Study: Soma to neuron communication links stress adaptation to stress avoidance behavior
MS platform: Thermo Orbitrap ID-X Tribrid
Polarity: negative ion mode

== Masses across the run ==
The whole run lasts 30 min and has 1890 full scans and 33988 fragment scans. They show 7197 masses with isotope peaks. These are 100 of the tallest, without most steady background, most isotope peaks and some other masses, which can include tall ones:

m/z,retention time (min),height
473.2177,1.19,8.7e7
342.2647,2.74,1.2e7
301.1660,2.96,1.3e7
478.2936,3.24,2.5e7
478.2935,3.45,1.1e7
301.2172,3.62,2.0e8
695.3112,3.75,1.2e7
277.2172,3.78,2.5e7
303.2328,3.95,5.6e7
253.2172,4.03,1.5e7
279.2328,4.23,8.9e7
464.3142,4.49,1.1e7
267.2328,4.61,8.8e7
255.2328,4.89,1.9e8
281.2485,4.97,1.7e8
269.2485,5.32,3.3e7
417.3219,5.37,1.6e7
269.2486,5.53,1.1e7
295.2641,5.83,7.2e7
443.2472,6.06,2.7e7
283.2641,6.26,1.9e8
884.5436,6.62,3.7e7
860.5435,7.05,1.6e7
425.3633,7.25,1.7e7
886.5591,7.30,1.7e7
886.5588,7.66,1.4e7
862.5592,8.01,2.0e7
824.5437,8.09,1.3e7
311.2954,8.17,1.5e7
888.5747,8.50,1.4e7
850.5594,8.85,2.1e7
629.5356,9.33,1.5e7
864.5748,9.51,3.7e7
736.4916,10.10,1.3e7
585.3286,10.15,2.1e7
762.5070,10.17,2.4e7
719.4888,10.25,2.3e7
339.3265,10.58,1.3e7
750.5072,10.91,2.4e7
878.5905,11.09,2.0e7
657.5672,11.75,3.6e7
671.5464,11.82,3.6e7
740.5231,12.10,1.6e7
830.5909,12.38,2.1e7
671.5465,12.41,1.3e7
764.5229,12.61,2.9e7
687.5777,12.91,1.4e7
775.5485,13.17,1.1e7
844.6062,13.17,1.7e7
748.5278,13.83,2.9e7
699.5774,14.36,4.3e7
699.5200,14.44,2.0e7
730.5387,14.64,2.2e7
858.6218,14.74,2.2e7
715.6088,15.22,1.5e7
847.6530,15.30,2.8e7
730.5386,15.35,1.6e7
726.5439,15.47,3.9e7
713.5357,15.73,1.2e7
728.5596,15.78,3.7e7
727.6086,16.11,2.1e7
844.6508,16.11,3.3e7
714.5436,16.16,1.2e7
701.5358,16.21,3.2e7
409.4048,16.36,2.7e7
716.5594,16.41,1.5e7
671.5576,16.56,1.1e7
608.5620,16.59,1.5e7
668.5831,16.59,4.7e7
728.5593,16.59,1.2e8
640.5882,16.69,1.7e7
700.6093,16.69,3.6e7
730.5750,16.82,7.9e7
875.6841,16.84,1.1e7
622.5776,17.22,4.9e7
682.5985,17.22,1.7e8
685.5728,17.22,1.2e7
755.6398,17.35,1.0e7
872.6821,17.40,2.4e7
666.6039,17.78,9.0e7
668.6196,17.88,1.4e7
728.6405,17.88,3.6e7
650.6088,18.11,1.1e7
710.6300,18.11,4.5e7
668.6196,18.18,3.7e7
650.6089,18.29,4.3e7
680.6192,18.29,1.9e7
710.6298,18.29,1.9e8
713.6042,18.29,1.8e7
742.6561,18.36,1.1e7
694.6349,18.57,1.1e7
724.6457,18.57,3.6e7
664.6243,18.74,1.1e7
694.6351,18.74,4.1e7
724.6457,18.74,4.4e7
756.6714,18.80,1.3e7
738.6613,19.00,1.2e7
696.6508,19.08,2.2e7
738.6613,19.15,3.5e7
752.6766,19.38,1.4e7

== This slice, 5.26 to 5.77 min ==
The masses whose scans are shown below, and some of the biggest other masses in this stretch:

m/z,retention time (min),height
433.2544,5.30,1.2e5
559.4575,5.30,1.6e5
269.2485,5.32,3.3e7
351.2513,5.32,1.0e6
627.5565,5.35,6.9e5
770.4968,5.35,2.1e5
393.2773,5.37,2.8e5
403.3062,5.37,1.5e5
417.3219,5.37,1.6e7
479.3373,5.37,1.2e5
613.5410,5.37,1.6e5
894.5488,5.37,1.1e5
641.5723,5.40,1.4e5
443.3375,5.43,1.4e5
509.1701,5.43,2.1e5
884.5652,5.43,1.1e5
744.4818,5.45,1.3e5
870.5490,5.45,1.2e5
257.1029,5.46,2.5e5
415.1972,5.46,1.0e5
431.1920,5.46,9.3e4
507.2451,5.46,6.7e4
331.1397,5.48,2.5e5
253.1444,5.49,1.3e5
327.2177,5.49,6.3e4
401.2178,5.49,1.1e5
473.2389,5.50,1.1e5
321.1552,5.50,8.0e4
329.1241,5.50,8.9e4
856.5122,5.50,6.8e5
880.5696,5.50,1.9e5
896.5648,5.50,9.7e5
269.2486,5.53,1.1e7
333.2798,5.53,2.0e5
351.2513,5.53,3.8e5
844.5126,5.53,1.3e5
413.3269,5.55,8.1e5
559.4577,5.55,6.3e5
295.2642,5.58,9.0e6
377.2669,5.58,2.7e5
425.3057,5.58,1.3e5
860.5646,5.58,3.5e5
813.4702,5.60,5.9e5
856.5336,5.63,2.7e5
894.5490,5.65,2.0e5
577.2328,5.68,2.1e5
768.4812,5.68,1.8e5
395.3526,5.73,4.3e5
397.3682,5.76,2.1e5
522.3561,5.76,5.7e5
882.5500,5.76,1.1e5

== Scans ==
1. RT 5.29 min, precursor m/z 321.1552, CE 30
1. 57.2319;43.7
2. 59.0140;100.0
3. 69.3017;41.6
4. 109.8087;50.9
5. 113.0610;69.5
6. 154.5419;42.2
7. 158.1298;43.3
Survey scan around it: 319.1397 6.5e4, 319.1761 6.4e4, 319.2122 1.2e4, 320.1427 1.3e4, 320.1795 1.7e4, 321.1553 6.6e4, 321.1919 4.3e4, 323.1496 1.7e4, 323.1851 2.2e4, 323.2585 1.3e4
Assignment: The ion is C14H25O8-.

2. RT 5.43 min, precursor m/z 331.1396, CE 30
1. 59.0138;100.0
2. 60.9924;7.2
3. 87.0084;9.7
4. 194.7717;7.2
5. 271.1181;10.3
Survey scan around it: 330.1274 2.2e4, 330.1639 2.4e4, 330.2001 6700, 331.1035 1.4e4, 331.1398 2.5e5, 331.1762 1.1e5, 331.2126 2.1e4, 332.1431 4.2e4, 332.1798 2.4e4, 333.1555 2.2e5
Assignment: The ion is C15H23O8-.
Assigned peaks: 59.0138 C2H3O2-; 60.9924 CHO3-; 87.0084 C3H3O3-; 271.1181 C13H19O6- (loss of C2H4O2)

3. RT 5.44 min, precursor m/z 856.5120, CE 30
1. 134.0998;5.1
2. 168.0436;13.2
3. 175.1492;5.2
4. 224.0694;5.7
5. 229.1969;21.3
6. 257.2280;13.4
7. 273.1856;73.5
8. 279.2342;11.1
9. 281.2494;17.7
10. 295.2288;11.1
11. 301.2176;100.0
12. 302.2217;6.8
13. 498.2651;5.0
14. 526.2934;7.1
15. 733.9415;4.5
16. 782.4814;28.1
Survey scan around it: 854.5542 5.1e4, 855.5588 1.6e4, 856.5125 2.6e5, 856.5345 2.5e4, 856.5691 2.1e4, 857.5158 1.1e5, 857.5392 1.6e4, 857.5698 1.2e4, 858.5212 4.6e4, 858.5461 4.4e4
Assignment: A weak lead: PC 38:10, C46H72NO8P, [M+CH3COO]-.
Assigned peaks: 168.0436 C4H11NO4P-; 175.1492 C13H19-; 224.0694 C7H15NO5P-; 229.1969 C17H25-; 257.2280 C19H29-; 273.1856 C18H25O2-; 281.2494 C18H33O2-; 301.2176 C20H29O2-; 526.2934 C27H45NO7P-

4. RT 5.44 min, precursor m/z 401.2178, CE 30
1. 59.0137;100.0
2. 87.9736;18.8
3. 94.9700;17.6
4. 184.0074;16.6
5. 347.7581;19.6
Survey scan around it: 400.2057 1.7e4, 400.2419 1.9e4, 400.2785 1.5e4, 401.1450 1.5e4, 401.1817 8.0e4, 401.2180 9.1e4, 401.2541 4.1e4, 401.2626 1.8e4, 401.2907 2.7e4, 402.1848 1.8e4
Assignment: Ion formula probably C20H33O8-. The spectrum may be mixed.
Assigned peaks: 59.0137 C2H3O2-

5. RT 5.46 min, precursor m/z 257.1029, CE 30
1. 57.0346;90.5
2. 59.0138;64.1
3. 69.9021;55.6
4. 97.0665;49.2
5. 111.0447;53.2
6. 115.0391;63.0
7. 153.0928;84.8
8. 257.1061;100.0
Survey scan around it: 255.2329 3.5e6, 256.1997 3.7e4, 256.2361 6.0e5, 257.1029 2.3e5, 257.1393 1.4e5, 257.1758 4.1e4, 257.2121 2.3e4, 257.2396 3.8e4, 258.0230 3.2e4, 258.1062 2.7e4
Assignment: The ion is C12H17O6-.
Assigned peaks: 57.0346 C3H5O-; 59.0138 C2H3O2- (loss of C10H14O4); 97.0665 C6H9O- (loss of C6H8O5); 111.0447 C6H7O2- (loss of C6H10O4); 115.0391 C5H7O3- (loss of C7H10O3); 153.0928 C9H13O2- (loss of C3H4O4)

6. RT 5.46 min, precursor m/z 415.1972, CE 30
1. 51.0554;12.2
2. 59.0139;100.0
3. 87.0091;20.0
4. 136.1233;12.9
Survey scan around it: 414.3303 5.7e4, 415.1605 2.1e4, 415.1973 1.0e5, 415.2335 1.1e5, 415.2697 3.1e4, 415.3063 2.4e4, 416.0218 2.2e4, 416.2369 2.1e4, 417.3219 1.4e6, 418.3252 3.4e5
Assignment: The ion is C20H31O9-. A better scan would help confirm this. The spectrum may be mixed.
Assigned peaks: 59.0139 C2H3O2-; 87.0091 C3H3O3-

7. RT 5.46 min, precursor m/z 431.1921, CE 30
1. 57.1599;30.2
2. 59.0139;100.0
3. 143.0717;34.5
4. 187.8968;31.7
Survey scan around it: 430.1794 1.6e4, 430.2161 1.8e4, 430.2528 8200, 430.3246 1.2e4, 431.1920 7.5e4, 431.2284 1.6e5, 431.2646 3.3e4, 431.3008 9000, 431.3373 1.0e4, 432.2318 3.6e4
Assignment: Ion formula probably C20H31O10-. The spectrum may be mixed.
Assigned peaks: 59.0139 C2H3O2-; 143.0717 C7H11O3-

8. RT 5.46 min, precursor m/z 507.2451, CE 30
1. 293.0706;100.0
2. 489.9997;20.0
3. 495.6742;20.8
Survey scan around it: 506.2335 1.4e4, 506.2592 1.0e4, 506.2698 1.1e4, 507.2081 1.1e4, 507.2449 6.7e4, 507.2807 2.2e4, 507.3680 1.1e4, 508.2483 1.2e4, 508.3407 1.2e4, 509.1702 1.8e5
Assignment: Ion formula probably C23H39O12-. Another ion of the same compound would help confirm this.

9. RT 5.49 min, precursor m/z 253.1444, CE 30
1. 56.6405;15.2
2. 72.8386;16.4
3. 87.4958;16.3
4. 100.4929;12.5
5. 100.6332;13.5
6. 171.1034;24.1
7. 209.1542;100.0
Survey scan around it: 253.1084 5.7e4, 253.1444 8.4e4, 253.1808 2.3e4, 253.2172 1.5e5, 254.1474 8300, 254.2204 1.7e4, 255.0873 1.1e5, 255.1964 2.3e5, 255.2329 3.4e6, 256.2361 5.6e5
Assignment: Tentatively C=C1C(=O)OC(CCCCCCCC)C1C(=O)O or a related isomer (C14H22O4, [M-H]-). The spectrum may be mixed.
Structure candidates for C14H22O4 [M-H]-, most likely first: C=C1C(=O)OC(CCCCCCCC)C1C(=O)O, p=21%; not listed, p=79%
Assigned peaks: 171.1034 C9H15O3- (loss of C5H6O); 209.1542 C13H21O2- (loss of CO2)

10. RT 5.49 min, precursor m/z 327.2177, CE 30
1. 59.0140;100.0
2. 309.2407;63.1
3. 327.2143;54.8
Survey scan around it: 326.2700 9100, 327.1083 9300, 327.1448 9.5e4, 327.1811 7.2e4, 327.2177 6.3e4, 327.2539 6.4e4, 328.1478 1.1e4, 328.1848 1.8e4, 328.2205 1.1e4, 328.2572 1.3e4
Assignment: Ion formula probably C18H31O5-. A better scan would help confirm this. The spectrum may be mixed.
Assigned peaks: 59.0140 C2H3O2-; 327.2143 precursor

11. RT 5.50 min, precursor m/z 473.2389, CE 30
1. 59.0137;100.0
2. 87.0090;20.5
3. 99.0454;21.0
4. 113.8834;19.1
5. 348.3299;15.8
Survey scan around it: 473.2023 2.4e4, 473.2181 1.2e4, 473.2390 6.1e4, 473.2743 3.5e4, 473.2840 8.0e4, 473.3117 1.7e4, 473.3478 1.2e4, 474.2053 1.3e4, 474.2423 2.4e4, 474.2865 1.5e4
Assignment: Ion formula probably C23H37O10-. A better scan would help confirm this. The spectrum may be mixed.
Assigned peaks: 59.0137 C2H3O2-; 87.0090 C3H3O3-; 99.0454 C5H7O2-

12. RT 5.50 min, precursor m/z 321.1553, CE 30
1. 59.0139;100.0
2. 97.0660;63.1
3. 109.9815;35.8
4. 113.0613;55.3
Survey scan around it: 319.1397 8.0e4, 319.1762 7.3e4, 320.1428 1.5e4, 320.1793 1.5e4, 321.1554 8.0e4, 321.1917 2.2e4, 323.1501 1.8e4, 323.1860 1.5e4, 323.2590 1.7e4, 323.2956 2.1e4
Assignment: Ion formula probably C14H25O8-. A better scan would help confirm this.
Assigned peaks: 59.0139 C2H3O2-; 97.0660 C6H9O-; 113.0613 C6H9O2-

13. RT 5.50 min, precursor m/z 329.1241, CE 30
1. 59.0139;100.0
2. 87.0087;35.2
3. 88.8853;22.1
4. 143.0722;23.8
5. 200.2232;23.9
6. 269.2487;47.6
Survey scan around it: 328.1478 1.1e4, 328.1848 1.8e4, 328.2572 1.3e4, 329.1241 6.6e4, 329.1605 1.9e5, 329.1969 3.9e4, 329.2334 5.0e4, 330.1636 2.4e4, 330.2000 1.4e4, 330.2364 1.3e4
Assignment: Ion formula probably C15H21O8-. A better scan would help confirm this. The spectrum may be mixed.
Assigned peaks: 59.0139 C2H3O2-; 87.0087 C3H3O3-; 143.0722 C7H11O3- (loss of C8H10O5)

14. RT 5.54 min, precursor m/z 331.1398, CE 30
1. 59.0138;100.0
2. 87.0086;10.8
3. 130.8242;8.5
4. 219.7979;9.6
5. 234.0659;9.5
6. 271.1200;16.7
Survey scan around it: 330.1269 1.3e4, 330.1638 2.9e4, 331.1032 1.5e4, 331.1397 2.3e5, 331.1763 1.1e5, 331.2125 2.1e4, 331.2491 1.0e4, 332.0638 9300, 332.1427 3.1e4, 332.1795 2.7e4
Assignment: The ion is C15H23O8-.
Assigned peaks: 59.0138 C2H3O2-; 87.0086 C3H3O3-

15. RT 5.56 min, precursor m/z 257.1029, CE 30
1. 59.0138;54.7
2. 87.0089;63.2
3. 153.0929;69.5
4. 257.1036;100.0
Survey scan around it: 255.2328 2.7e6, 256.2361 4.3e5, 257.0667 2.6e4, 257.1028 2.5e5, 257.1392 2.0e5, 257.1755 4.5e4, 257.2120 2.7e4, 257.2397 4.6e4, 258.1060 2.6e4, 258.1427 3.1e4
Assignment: The ion is C12H17O6-.
Assigned peaks: 59.0138 C2H3O2- (loss of C10H14O4); 87.0089 C3H3O3- (loss of C9H14O3); 153.0929 C9H13O2- (loss of C3H4O4); 257.1036 precursor

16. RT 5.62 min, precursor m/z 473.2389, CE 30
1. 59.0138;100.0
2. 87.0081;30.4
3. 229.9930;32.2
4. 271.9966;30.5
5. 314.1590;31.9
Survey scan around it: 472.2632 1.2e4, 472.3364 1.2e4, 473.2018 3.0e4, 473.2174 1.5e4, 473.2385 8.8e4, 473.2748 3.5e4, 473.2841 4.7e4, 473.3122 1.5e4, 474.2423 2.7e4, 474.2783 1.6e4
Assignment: Ion formula probably C23H37O10-. A better scan would help confirm this. The spectrum may be mixed.
Assigned peaks: 59.0138 C2H3O2-; 87.0081 C3H3O3-

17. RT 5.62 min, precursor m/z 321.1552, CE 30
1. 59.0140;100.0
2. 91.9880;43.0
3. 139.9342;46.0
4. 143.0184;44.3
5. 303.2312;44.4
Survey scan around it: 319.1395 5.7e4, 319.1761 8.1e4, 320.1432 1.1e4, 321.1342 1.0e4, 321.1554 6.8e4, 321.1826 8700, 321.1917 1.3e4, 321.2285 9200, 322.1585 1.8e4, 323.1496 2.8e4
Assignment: Ion formula probably C14H25O8-.

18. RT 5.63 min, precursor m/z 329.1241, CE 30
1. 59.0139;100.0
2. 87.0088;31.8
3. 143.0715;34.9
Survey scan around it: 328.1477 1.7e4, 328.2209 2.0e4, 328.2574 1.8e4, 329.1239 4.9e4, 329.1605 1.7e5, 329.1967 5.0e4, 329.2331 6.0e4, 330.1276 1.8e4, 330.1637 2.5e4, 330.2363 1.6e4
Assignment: Ion formula probably C15H21O8-. A better scan would help confirm this. The spectrum may be mixed.
Assigned peaks: 59.0139 C2H3O2-; 87.0088 C3H3O3-; 143.0715 C7H11O3- (loss of C8H10O5)

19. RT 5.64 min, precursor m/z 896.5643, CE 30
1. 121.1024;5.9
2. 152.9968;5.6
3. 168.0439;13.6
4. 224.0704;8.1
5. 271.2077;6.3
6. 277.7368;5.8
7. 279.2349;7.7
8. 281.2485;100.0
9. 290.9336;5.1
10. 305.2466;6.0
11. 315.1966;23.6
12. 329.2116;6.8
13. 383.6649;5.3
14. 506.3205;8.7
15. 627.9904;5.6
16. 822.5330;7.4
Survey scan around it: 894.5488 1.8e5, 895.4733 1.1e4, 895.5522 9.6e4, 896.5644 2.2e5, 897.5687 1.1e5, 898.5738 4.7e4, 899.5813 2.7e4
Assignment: Likely formula C46H80NO10P ([M+CH3COO]-, ion C48H83NO12P-).
Structure candidates for C46H80NO10P [M+CH3COO]-, most likely first: CCCCCCCCC=CCCCCCCCC(=O)OCC(COP(=O)([O-])OCC[N+](C)(C)C)OC(=O)CCCC=CCC1C=CC(=O)C1C=CC(O)CCCCC, p=14%; CCCCCCC=CCCCCCCCCCC(=O)OC(COC(=O)CCCC=CCC1C=CC(=O)C1C=CC(O)CCCCC)COP(=O)([O-])OCC[N+](C)(C)C, p=7%; not listed, p=79%
Assigned peaks: 121.1024 C9H13-; 152.9968 C3H6O5P-; 168.0439 C4H11NO4P-; 281.2485 C18H33O2-; 315.1966 C20H27O3-; 329.2116 C21H29O3-

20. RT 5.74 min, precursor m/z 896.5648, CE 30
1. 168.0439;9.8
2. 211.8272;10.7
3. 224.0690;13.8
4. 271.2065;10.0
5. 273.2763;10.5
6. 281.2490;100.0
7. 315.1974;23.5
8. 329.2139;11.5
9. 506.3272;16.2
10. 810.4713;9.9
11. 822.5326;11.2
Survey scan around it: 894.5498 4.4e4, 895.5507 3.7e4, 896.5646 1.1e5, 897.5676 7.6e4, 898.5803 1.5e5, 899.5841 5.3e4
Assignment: Likely formula C46H80NO10P ([M+CH3COO]-, ion C48H83NO12P-).
Structure candidates for C46H80NO10P [M+CH3COO]-, most likely first: CCCCCCCCC=CCCCCCCCC(=O)OCC(COP(=O)([O-])OCC[N+](C)(C)C)OC(=O)CCCC=CCC1C=CC(=O)C1C=CC(O)CCCCC, p=14%; CCCCCCC=CCCCCCCCCCC(=O)OC(COC(=O)CCCC=CCC1C=CC(=O)C1C=CC(O)CCCCC)COP(=O)([O-])OCC[N+](C)(C)C, p=7%; not listed, p=79%
Assigned peaks: 168.0439 C4H11NO4P-; 224.0690 C7H15NO5P-; 271.2065 C19H27O-; 281.2490 C18H33O2-; 315.1974 C20H27O3-; 329.2139 C24H27N-•

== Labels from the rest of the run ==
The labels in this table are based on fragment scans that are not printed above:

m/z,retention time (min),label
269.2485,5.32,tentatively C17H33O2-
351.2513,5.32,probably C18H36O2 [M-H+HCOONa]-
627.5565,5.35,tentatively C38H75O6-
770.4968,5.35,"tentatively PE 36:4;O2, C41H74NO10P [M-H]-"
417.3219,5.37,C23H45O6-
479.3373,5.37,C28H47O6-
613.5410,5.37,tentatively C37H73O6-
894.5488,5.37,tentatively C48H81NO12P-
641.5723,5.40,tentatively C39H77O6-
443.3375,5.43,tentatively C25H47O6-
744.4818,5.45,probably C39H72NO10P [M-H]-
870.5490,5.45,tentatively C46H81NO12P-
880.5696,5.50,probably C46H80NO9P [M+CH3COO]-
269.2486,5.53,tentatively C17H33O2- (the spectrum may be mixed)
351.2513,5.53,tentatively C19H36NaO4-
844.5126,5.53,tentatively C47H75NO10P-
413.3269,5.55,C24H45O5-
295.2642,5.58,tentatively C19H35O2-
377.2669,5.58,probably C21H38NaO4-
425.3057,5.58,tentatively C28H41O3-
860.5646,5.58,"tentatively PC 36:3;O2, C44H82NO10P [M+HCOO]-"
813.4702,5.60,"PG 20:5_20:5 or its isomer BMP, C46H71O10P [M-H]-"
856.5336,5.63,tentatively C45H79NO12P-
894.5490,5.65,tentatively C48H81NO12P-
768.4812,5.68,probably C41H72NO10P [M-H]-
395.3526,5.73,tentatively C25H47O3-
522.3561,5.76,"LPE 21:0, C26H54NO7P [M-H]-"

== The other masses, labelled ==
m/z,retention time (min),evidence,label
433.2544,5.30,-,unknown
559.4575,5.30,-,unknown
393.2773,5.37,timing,probably [M+Cl]- of the molecule that gives 417.3219 (C21H42O4)
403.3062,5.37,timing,probably [M+HCOO]- of the molecule that gives 417.3219 (C21H42O4)
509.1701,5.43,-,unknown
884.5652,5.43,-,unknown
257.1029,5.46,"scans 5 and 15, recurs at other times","C12H17O6- (perhaps background, or a peak's tail)"
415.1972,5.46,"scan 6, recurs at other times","probably C20H31O9- (the spectrum may be mixed) (perhaps background, or a peak's tail)"
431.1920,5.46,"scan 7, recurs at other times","tentatively C20H31O10- (the spectrum may be mixed) (perhaps background, or a peak's tail)"
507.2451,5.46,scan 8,tentatively C23H39O12-
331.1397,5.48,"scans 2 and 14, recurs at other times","C15H23O8- (perhaps background, or a peak's tail)"
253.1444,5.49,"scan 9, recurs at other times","tentatively C=C1C(=O)OC(CCCCCCCC)C1C(=O)O or an isomer, C14H22O4 [M-H]- (the spectrum may be mixed) (perhaps background, or a peak's tail)"
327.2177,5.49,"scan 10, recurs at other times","tentatively C18H31O5- (the spectrum may be mixed) (perhaps background, or a peak's tail)"
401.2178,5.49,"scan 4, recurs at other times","tentatively C20H33O8- (the spectrum may be mixed) (perhaps background, or a peak's tail)"
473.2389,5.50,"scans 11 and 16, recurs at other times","tentatively C23H37O10- (the spectrum may be mixed) (perhaps background, or a peak's tail)"
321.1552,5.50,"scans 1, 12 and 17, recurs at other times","probably C14H25O8- (perhaps background, or a peak's tail)"
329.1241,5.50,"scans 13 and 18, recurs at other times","tentatively C15H21O8- (the spectrum may be mixed) (perhaps background, or a peak's tail)"
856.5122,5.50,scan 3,"tentatively PC 38:10, C46H72NO8P [M+CH3COO]-"
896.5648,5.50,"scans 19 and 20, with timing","probably C46H80NO10P [M+CH3COO]-, though it may just be [M-H+CH3COONa]- of the molecule that gives 860.5646 (tentatively PC 36:3;O2)"
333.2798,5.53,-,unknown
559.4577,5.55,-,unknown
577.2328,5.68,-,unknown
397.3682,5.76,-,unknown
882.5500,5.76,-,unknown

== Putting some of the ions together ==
- At 5.37 min, 3 masses probably come from one molecule, C21H42O4: 417.3219 [M+CH3COO]-, 403.3062 [M+HCOO]- and 393.2773 [M+Cl]-.